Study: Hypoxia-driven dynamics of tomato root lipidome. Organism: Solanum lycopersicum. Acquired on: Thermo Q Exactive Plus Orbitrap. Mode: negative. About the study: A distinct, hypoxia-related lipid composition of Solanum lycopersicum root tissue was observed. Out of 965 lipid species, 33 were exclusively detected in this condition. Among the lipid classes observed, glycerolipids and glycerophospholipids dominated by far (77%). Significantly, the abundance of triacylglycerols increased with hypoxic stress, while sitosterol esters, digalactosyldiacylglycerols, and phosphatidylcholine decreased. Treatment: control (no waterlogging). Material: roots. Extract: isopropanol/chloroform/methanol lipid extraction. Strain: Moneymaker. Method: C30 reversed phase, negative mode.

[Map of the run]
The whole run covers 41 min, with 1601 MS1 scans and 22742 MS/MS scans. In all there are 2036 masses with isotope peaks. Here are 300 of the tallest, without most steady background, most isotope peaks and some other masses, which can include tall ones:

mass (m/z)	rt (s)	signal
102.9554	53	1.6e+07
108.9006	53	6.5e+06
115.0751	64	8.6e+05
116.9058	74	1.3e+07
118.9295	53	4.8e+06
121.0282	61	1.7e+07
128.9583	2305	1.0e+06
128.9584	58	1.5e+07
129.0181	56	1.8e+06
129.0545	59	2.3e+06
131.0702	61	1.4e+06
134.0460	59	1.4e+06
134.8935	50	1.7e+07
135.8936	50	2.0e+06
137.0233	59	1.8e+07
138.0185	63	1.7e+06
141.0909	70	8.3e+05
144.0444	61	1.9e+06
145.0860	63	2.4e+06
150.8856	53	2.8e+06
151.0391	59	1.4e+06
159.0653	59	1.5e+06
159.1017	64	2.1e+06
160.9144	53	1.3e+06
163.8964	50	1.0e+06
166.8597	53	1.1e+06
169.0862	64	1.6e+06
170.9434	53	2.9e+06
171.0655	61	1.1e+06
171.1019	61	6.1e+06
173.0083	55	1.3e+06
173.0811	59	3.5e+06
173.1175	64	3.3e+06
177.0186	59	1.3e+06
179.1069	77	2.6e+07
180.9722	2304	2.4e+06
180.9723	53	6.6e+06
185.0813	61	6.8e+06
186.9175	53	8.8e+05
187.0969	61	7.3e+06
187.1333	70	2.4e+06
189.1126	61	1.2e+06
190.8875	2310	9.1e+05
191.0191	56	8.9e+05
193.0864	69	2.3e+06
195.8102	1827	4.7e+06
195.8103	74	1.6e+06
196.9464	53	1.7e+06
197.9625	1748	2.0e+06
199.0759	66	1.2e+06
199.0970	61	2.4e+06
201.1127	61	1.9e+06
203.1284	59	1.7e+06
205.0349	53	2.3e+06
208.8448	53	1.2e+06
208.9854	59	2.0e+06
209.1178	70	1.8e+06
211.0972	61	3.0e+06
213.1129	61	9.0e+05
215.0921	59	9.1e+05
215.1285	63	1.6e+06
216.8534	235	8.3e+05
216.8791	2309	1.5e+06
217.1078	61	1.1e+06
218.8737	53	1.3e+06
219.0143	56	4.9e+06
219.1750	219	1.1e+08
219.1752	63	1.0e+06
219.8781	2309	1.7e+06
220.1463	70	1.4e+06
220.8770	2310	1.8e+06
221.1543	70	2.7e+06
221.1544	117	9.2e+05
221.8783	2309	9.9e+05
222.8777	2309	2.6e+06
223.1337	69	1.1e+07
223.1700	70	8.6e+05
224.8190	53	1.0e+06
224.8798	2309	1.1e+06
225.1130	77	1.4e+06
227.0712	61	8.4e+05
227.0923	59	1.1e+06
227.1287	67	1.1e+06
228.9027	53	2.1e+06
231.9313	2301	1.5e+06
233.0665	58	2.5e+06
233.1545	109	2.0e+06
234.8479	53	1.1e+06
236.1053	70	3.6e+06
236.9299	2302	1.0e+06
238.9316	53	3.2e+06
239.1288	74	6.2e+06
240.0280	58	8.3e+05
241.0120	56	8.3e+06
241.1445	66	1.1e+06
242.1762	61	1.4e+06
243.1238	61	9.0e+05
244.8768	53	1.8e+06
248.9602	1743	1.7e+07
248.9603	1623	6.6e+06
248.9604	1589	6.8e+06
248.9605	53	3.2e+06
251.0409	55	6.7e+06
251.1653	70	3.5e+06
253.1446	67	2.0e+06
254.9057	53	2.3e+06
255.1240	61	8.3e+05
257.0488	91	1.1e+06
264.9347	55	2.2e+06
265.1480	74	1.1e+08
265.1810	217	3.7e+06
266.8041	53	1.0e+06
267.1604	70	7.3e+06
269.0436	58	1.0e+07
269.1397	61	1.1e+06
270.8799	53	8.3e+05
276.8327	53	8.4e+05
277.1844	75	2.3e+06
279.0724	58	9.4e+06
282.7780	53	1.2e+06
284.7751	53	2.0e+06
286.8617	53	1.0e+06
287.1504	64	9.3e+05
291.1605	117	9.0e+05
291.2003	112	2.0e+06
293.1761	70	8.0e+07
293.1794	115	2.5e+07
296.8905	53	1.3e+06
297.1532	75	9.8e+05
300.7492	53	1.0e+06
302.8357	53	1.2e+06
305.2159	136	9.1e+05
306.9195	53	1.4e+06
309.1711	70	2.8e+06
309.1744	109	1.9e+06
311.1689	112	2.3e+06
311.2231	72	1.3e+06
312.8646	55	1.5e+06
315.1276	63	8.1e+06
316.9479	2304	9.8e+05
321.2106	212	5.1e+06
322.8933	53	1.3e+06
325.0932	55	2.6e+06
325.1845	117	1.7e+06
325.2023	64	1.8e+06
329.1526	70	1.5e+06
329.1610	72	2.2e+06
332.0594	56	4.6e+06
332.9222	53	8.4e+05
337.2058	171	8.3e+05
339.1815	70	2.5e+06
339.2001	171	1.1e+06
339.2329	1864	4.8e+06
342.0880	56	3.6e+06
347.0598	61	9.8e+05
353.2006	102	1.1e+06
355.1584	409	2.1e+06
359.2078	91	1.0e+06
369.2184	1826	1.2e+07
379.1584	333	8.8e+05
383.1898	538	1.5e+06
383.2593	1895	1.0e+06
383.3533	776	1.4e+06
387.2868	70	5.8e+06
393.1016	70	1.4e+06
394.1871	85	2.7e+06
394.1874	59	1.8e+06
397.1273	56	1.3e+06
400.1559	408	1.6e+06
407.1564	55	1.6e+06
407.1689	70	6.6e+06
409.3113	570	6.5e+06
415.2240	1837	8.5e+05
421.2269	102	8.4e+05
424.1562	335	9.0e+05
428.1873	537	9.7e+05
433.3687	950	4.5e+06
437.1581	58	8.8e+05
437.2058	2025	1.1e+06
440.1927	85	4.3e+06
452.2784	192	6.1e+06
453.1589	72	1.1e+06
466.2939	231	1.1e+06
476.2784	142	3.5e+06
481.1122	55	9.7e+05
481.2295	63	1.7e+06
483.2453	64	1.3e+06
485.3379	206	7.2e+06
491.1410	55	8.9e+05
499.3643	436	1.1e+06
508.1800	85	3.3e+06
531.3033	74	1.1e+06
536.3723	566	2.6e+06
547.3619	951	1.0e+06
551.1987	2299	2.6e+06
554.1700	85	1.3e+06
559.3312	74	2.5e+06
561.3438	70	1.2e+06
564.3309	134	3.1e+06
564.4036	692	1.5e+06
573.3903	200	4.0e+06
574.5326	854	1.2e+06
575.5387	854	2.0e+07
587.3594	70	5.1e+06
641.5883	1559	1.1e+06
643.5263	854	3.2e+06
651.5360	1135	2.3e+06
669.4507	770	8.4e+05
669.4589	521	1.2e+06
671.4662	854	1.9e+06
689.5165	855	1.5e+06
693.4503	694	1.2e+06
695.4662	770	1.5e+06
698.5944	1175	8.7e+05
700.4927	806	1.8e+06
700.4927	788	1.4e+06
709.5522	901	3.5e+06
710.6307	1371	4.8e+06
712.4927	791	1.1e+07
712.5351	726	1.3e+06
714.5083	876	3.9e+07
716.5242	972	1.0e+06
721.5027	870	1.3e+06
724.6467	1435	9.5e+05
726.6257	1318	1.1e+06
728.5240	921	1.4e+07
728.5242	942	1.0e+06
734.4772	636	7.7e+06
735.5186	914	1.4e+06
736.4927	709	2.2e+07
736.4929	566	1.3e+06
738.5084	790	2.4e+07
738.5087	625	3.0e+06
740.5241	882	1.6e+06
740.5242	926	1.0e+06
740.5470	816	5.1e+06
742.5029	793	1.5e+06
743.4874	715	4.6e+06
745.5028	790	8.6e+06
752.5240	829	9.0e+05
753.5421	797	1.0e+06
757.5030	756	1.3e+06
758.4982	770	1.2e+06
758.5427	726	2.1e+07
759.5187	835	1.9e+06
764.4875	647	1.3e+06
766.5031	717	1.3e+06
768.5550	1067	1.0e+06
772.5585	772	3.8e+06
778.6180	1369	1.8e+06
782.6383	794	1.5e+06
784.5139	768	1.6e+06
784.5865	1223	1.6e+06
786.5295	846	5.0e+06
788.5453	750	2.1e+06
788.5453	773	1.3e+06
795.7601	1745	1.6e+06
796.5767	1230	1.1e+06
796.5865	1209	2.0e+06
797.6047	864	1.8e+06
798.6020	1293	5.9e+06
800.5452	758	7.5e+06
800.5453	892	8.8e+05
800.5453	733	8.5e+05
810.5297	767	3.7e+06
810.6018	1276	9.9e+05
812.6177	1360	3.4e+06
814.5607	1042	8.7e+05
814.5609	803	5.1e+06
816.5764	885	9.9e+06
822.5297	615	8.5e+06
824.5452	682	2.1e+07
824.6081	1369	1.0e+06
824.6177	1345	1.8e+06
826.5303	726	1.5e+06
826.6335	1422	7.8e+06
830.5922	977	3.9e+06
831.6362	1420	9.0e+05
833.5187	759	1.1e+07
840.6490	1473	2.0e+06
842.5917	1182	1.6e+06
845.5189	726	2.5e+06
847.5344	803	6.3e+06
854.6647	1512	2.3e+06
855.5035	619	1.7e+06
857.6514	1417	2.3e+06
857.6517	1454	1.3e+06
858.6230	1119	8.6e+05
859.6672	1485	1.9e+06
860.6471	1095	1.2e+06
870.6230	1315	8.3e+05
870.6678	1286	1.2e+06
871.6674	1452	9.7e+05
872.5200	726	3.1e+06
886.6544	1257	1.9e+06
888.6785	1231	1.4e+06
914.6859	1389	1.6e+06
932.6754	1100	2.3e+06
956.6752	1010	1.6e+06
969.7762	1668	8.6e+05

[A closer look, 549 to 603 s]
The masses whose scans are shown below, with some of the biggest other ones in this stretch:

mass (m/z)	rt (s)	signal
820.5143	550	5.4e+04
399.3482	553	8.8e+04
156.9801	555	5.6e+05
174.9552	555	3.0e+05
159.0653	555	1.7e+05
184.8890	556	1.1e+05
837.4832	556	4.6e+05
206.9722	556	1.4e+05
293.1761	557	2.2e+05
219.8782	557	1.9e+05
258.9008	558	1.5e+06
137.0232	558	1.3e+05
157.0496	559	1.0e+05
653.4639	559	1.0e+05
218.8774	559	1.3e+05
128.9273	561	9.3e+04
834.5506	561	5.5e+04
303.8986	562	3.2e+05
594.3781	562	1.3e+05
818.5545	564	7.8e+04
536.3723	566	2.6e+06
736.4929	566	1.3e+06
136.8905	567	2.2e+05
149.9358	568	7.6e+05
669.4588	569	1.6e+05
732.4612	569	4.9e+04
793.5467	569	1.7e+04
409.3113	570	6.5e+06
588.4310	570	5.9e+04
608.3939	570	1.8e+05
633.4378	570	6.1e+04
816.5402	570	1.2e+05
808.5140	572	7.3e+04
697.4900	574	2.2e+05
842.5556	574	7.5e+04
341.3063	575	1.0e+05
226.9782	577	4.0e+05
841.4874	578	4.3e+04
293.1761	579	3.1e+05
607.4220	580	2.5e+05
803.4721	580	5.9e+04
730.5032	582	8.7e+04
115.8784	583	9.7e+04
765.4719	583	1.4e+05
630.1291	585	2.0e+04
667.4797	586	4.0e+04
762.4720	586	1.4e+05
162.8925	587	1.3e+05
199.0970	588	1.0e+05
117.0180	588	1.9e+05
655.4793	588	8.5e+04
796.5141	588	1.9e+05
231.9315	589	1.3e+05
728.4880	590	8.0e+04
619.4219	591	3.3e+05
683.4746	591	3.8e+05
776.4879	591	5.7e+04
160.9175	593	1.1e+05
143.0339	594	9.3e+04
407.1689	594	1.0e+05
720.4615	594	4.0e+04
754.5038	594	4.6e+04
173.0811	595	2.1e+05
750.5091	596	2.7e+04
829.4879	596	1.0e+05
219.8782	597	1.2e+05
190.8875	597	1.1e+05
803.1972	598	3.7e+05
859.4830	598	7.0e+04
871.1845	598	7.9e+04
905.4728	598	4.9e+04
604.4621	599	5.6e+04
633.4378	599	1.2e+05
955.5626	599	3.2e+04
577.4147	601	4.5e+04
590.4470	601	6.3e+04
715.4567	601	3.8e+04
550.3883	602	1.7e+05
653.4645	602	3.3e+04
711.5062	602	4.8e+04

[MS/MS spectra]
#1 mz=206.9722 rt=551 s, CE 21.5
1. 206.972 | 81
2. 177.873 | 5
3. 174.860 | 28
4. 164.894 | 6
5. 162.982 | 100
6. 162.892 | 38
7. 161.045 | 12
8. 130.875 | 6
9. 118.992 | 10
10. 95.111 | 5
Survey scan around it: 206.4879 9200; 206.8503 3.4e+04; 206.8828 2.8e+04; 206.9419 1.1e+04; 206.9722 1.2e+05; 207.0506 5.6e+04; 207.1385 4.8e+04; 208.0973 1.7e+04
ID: Reads as inorganic or metal-containing ion. Confidence 0.80. The spectrum may be mixed.

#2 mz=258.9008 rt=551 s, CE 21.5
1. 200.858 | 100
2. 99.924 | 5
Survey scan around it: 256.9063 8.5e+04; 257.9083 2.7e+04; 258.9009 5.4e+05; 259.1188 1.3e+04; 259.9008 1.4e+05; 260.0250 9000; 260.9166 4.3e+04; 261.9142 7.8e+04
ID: Reads as inorganic or metal-containing ion. A better scan would help confirm this. Confidence 0.78.

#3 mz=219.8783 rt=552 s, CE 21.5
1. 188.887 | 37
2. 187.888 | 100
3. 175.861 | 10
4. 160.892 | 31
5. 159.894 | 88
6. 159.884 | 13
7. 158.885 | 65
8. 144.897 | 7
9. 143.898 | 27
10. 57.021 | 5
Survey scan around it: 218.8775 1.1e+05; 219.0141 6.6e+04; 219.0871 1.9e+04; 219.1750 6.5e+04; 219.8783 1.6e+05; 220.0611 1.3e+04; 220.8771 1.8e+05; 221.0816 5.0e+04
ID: Reads as inorganic or metal-containing ion. Confidence 0.80.

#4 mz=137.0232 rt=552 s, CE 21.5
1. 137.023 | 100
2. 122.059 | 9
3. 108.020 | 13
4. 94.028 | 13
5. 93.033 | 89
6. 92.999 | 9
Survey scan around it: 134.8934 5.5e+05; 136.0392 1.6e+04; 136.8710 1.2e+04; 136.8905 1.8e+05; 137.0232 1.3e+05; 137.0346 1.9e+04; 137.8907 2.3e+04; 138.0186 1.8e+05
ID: Mass differences fit CO2 to 93.033. The spectrum may be mixed.

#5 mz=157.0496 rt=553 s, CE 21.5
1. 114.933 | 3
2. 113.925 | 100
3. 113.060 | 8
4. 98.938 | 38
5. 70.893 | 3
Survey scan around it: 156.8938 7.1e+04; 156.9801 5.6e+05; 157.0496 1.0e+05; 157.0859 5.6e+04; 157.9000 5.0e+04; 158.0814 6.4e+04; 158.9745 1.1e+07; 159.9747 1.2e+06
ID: Reads as inorganic or metal-containing ion. Confidence 0.80. The spectrum may be mixed.

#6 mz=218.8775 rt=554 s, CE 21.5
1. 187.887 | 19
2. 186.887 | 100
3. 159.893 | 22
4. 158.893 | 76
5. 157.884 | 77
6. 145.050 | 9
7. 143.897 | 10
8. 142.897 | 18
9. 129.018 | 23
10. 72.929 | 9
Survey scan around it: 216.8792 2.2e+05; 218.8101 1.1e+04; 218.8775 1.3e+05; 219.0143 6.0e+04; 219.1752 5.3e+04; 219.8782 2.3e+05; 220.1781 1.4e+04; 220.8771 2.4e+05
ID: Reads as inorganic or metal-containing ion. Confidence 0.80.

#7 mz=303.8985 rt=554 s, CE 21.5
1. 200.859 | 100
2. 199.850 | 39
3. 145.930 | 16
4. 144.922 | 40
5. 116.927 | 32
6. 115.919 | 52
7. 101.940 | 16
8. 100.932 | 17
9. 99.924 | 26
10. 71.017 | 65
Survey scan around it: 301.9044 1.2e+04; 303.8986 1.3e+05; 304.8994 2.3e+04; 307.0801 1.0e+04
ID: Reads as inorganic or metal-containing ion. Confidence 0.80.

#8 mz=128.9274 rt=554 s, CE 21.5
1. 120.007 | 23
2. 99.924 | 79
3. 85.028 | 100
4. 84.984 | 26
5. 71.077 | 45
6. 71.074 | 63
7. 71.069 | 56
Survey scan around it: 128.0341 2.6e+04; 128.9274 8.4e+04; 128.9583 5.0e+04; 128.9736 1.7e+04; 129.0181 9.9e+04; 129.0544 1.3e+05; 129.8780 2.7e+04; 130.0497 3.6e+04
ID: Reads as inorganic or metal-containing ion. A better scan would help confirm this. Confidence 0.78. The spectrum may be mixed.

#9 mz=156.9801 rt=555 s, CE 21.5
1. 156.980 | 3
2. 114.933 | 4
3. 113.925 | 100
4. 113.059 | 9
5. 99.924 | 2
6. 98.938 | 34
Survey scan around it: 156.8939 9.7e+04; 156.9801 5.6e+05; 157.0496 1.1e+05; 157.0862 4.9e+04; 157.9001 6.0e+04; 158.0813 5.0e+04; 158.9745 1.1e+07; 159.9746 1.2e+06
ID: Reads as inorganic or metal-containing ion. Confidence 0.80.

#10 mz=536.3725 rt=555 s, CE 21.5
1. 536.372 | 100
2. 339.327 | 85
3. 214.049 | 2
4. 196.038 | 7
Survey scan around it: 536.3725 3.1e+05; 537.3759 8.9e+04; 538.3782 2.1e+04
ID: A weak lead: LPE 22:0, C27H56NO7P, [M-H]-. Confidence 0.67.
Assigned peaks:
536.372 C27H55NO7P- (precursor)
339.327 C22H43O2-
196.038 C5H11NO5P-

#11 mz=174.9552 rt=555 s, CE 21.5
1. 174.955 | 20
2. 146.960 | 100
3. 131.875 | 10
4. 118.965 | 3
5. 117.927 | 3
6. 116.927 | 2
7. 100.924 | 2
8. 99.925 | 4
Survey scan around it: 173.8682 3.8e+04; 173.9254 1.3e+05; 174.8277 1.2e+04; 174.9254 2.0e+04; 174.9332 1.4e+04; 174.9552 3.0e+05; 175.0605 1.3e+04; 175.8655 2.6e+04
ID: Reads as inorganic or metal-containing ion. Confidence 0.80.

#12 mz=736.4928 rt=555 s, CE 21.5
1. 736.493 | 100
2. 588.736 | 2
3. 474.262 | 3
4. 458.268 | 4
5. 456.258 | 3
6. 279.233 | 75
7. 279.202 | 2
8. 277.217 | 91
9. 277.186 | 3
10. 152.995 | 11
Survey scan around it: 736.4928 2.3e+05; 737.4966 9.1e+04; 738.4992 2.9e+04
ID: Likely formula C41H72NO8P ([M-H]-, ion C41H71NO8P-). Confidence 0.99.
Assigned peaks:
736.493 C41H71NO8P- (precursor)
458.268 C23H41NO6P-
279.233 C18H31O2-
277.217 C18H29O2-

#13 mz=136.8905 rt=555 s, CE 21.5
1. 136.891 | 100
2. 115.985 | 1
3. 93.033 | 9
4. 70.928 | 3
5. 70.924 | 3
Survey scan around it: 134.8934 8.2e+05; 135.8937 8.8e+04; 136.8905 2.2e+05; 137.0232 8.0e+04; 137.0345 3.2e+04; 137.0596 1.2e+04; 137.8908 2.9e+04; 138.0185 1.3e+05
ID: Reads as inorganic or metal-containing ion. A better scan would help confirm this. Confidence 0.78.

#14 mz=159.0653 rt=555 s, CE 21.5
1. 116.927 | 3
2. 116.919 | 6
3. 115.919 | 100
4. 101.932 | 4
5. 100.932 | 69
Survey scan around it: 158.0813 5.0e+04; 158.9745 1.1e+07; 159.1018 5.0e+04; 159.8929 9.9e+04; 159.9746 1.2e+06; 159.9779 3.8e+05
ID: Reads as inorganic or metal-containing ion. Confidence 0.80. The spectrum may be mixed.

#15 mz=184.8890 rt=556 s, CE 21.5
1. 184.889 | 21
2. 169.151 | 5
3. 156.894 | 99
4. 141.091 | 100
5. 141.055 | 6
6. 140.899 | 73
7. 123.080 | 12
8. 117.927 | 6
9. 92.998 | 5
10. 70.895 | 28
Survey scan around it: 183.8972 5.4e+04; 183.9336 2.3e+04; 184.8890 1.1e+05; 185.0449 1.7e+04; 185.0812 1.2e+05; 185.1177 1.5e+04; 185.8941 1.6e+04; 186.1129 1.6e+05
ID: Mass differences fit CO to 156.894, CO2 to 140.899. The spectrum may be mixed.

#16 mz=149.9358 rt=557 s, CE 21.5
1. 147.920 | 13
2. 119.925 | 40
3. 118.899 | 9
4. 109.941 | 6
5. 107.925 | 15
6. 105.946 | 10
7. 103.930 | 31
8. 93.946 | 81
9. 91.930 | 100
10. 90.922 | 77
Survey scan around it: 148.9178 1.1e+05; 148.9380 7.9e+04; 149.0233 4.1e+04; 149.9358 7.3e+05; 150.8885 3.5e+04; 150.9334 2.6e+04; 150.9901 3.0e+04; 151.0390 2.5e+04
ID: Reads as inorganic or metal-containing ion. Confidence 0.80.

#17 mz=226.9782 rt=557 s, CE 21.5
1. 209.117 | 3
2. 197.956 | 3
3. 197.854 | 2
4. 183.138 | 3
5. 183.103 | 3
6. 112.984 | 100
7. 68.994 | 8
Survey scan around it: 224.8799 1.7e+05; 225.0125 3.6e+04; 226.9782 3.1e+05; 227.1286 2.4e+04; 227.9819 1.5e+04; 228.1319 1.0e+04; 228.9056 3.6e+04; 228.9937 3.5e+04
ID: Reads as inorganic or metal-containing ion. A better scan would help confirm this. Confidence 0.78.

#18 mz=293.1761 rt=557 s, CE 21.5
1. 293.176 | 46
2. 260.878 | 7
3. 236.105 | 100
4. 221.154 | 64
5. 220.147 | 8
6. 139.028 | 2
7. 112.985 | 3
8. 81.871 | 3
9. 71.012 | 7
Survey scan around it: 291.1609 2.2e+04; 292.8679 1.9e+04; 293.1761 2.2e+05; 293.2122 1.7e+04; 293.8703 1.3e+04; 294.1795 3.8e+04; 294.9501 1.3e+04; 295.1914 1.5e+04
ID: Likely formula C17H26O4 ([M-H]-, ion C17H25O4-). Confidence 0.99.
Possible structures for C17H26O4 [M-H]- (probability):
CC(C)(C)C1=CC(O)(CCC(=O)O)C=C(C(C)(C)C)C1=O 0.37
CCOC(=O)C1=CC(O)(C(C)(C)C)C(=O)C(C(C)(C)C)=C1 0.04
(3,5-ditert-butyl-4-hydroxyphenyl) 3-hydroxypropanoate, CC(C)(C)c1cc(OC(=O)CCO)cc(C(C)(C)C)c1O 0.04
none of these 0.55
Assigned peaks:
293.176 C17H25O4- (precursor)
236.105 C13H16O4-•
221.154 C14H21O2- (C3H4O2 lost)

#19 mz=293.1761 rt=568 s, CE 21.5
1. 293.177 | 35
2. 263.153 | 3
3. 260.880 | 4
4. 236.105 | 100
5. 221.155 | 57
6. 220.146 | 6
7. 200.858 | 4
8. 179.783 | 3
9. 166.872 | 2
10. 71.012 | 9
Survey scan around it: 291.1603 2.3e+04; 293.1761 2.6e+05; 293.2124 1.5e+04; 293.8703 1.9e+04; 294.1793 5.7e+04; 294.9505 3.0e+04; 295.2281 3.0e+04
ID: Likely formula C17H26O4 ([M-H]-, ion C17H25O4-). Confidence 0.99.
Possible structures for C17H26O4 [M-H]- (probability):
CC(C)(C)C1=CC(O)(CCC(=O)O)C=C(C(C)(C)C)C1=O 0.37
CCOC(=O)C1=CC(O)(C(C)(C)C)C(=O)C(C(C)(C)C)=C1 0.04
(3,5-ditert-butyl-4-hydroxyphenyl) 3-hydroxypropanoate, CC(C)(C)c1cc(OC(=O)CCO)cc(C(C)(C)C)c1O 0.04
none of these 0.55
Assigned peaks:
293.177 C17H25O4- (precursor)
236.105 C13H16O4-•
221.155 C14H21O2- (C3H4O2 lost)

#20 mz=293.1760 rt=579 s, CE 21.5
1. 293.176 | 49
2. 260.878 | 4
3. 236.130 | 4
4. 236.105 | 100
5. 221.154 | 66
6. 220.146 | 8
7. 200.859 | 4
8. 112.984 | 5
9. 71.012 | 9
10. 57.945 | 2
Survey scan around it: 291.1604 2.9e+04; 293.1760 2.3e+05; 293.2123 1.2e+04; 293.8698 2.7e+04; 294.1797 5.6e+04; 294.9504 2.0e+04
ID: Likely formula C17H26O4 ([M-H]-, ion C17H25O4-). Confidence 0.99.
Possible structures for C17H26O4 [M-H]- (probability):
CC(C)(C)C1=CC(O)(CCC(=O)O)C=C(C(C)(C)C)C1=O 0.37
CCOC(=O)C1=CC(O)(C(C)(C)C)C(=O)C(C(C)(C)C)=C1 0.04
(3,5-ditert-butyl-4-hydroxyphenyl) 3-hydroxypropanoate, CC(C)(C)c1cc(OC(=O)CCO)cc(C(C)(C)C)c1O 0.04
none of these 0.55
Assigned peaks:
293.176 C17H25O4- (precursor)
236.105 C13H16O4-•
221.154 C14H21O2- (C3H4O2 lost)

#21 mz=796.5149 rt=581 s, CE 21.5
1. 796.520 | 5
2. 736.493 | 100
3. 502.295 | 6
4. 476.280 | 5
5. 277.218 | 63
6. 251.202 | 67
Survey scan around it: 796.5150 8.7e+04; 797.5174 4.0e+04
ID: phosphatidylcholine; PC 16:2_18:3; C42H74NO8P; [M+HCOO]-.
Assigned peaks:
796.520 C43H75NO10P- (precursor)
736.493 C41H71NO8P- (C2H4O2 lost)
502.295 C25H45NO7P-
277.218 C18H29O2-
251.202 C16H27O2-

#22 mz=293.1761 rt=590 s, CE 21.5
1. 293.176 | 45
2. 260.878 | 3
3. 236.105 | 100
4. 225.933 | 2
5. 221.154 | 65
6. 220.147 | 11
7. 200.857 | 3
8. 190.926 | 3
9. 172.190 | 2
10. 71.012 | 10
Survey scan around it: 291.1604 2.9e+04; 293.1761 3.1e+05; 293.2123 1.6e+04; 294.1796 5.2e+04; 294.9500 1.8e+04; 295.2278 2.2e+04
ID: Likely formula C17H26O4 ([M-H]-, ion C17H25O4-). Confidence 0.99.
Possible structures for C17H26O4 [M-H]- (probability):
CC(C)(C)C1=CC(O)(CCC(=O)O)C=C(C(C)(C)C)C1=O 0.37
CCOC(=O)C1=CC(O)(C(C)(C)C)C(=O)C(C(C)(C)C)=C1 0.04
(3,5-ditert-butyl-4-hydroxyphenyl) 3-hydroxypropanoate, CC(C)(C)c1cc(OC(=O)CCO)cc(C(C)(C)C)c1O 0.04
none of these 0.55
Assigned peaks:
293.176 C17H25O4- (precursor)
236.105 C13H16O4-•
221.154 C14H21O2- (C3H4O2 lost)
220.147 C14H20O2-•

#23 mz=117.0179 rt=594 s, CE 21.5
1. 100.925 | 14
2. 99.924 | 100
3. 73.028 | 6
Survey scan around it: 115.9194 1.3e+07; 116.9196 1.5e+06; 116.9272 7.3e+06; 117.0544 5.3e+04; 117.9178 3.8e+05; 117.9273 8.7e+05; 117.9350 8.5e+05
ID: Reads as inorganic or metal-containing ion. Confidence 0.80. The spectrum may be mixed.

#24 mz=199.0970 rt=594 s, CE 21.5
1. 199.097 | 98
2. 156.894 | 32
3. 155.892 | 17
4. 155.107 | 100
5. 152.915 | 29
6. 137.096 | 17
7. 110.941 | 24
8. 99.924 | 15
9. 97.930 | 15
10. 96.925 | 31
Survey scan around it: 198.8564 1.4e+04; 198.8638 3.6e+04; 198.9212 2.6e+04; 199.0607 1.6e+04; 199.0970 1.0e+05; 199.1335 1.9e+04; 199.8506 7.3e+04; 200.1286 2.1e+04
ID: Mass differences fit CO2 to 155.107. The spectrum may be mixed.

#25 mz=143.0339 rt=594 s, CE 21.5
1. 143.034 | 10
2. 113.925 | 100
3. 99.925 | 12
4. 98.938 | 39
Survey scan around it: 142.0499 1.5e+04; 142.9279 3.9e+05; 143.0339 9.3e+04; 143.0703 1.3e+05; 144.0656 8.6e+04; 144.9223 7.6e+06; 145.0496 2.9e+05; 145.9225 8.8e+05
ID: Reads as inorganic or metal-containing ion. Confidence 0.80. The spectrum may be mixed.

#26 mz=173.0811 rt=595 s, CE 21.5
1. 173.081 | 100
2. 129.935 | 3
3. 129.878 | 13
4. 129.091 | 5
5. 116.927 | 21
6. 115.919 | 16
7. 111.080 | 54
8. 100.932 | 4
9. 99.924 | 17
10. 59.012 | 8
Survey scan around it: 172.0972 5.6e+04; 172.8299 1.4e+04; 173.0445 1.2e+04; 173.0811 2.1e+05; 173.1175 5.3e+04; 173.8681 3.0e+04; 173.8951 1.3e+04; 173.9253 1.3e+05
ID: Reads as inorganic or metal-containing ion. A better scan would help confirm this. Confidence 0.78.

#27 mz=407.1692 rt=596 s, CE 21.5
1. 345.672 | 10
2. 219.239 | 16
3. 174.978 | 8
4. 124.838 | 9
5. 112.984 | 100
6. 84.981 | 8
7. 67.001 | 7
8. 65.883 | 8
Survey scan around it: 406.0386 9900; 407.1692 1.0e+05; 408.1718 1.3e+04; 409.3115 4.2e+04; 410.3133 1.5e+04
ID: Ion formula C19H26F3O6-; adduct and structure open. This ion alone may not settle the call.

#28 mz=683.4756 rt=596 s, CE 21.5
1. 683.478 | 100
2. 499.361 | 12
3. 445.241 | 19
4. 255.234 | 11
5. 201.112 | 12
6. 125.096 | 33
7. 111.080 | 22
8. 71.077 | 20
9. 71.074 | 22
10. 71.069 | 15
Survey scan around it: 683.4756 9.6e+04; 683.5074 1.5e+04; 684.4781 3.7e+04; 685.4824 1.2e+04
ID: Ion formula C38H67O10-; adduct and structure open. A better scan would help confirm this.

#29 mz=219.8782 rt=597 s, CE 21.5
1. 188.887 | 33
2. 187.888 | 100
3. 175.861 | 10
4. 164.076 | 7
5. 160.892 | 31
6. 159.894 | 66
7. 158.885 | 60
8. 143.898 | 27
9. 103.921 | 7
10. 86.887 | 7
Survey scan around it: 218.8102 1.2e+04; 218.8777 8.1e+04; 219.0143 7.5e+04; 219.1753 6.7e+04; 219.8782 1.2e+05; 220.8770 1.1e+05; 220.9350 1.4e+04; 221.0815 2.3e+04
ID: Reads as inorganic or metal-containing ion. Confidence 0.80.

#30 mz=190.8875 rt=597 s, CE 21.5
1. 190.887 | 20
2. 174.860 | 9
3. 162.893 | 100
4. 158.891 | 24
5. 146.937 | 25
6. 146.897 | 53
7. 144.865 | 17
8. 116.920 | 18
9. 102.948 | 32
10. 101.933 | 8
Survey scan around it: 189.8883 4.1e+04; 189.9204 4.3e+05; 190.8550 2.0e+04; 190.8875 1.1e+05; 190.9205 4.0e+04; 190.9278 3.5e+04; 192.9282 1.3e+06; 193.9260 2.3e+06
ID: Reads as inorganic or metal-containing ion. Confidence 0.80. The spectrum may be mixed.

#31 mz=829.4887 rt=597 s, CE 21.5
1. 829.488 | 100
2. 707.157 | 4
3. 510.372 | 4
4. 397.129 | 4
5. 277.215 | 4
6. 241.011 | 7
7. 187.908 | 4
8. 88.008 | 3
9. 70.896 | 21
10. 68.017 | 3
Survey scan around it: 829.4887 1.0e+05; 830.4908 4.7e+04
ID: Best ion formula, uncertain: C43H74O13P-. A better scan would help confirm this.

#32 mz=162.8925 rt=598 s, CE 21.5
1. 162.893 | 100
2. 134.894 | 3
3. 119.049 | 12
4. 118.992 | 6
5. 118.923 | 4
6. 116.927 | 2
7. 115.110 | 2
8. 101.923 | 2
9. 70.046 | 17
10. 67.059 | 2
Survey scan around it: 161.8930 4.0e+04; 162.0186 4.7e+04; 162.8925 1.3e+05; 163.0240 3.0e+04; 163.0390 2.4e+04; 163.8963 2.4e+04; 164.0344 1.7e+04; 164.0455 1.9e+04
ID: Reads as inorganic or metal-containing ion. A better scan would help confirm this. Confidence 0.78.

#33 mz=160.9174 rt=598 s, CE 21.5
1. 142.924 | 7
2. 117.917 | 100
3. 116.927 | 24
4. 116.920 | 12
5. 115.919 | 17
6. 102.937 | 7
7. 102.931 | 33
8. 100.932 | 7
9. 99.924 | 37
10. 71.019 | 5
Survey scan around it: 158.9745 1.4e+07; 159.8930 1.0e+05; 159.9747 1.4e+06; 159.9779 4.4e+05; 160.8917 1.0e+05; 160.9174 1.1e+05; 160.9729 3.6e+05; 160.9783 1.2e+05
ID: Reads as inorganic or metal-containing ion. Confidence 0.80. The spectrum may be mixed.

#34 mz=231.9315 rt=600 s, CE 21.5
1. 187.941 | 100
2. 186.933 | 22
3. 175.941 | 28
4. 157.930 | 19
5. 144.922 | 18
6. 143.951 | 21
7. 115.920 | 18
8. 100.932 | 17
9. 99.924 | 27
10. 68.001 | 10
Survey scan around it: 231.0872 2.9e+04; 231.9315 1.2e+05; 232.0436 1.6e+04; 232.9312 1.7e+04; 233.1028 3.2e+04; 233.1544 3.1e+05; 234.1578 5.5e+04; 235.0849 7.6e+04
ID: Reads as inorganic or metal-containing ion. Confidence 0.80.

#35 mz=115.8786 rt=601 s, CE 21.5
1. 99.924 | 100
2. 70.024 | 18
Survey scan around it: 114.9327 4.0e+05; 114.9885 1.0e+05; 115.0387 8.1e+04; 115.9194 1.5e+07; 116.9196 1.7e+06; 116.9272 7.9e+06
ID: Reads as inorganic or metal-containing ion. A better scan would help confirm this. Confidence 0.78. The spectrum may be mixed.

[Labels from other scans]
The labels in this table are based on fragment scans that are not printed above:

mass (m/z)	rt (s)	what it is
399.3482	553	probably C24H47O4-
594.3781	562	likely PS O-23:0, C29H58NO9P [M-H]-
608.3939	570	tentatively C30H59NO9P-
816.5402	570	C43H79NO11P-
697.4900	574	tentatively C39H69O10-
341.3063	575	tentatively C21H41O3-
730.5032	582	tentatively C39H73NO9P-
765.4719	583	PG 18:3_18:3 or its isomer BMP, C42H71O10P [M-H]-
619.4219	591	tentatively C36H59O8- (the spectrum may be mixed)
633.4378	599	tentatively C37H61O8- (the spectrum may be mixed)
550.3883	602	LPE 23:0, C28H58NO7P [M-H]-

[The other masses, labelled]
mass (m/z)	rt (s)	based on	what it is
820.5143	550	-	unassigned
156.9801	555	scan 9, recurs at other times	probably an inorganic or metal-containing ion (perhaps background, or a peak's tail)
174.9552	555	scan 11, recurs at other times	probably an inorganic or metal-containing ion (perhaps background, or a peak's tail)
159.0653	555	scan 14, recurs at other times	probably an inorganic or metal-containing ion (perhaps background, or a peak's tail)
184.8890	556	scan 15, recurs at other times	unassigned (perhaps background, or a peak's tail)
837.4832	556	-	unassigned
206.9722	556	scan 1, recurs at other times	probably an inorganic or metal-containing ion (perhaps background, or a peak's tail)
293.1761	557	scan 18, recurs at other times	probably C17H26O4 [M-H]- (perhaps background, or a peak's tail)
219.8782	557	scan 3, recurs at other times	probably an inorganic or metal-containing ion (perhaps background, or a peak's tail)
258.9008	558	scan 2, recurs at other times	probably an inorganic or metal-containing ion (perhaps background, or a peak's tail)
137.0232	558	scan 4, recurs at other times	unassigned (perhaps background, or a peak's tail)
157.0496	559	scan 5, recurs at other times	probably an inorganic or metal-containing ion (perhaps background, or a peak's tail)
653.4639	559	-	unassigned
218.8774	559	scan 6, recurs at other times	probably an inorganic or metal-containing ion (perhaps background, or a peak's tail)
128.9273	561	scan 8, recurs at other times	probably an inorganic or metal-containing ion (perhaps background, or a peak's tail)
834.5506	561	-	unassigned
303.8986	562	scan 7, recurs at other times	probably an inorganic or metal-containing ion (perhaps background, or a peak's tail)
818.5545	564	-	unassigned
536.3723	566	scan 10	tentatively LPE 22:0, C27H56NO7P [M-H]-
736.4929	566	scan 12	probably C41H72NO8P [M-H]-
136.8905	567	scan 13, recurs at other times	probably an inorganic or metal-containing ion (perhaps background, or a peak's tail)
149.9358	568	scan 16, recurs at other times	probably an inorganic or metal-containing ion (perhaps background, or a peak's tail)
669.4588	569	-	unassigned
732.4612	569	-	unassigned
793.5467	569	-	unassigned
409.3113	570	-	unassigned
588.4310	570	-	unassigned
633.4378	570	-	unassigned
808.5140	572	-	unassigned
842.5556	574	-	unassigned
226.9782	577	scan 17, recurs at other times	probably an inorganic or metal-containing ion (perhaps background, or a peak's tail)
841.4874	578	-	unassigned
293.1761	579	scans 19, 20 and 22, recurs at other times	probably C17H26O4 [M-H]- (perhaps background, or a peak's tail)
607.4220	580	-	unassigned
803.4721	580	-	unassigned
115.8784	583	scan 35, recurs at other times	probably an inorganic or metal-containing ion (perhaps background, or a peak's tail)
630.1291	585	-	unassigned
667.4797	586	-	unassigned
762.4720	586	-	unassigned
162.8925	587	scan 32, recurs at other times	probably an inorganic or metal-containing ion (perhaps background, or a peak's tail)
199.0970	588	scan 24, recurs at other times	unassigned (perhaps background, or a peak's tail)
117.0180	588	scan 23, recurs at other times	probably an inorganic or metal-containing ion (perhaps background, or a peak's tail)
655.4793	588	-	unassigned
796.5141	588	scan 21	PC 16:2_18:3, C42H74NO8P [M+HCOO]-
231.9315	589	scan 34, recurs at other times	probably an inorganic or metal-containing ion (perhaps background, or a peak's tail)
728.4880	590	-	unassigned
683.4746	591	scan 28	probably C38H67O10-
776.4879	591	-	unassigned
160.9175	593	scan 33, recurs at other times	probably an inorganic or metal-containing ion (perhaps background, or a peak's tail)
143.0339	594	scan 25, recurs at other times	probably an inorganic or metal-containing ion (perhaps background, or a peak's tail)
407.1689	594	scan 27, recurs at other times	probably C19H26F3O6- (perhaps background, or a peak's tail)
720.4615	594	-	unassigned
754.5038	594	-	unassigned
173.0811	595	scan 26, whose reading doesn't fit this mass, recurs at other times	unassigned (perhaps background, or a peak's tail)
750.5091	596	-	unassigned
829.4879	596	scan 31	tentatively C43H74O13P-
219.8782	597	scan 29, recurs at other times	probably an inorganic or metal-containing ion (perhaps background, or a peak's tail)
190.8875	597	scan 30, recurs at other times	probably an inorganic or metal-containing ion (perhaps background, or a peak's tail)
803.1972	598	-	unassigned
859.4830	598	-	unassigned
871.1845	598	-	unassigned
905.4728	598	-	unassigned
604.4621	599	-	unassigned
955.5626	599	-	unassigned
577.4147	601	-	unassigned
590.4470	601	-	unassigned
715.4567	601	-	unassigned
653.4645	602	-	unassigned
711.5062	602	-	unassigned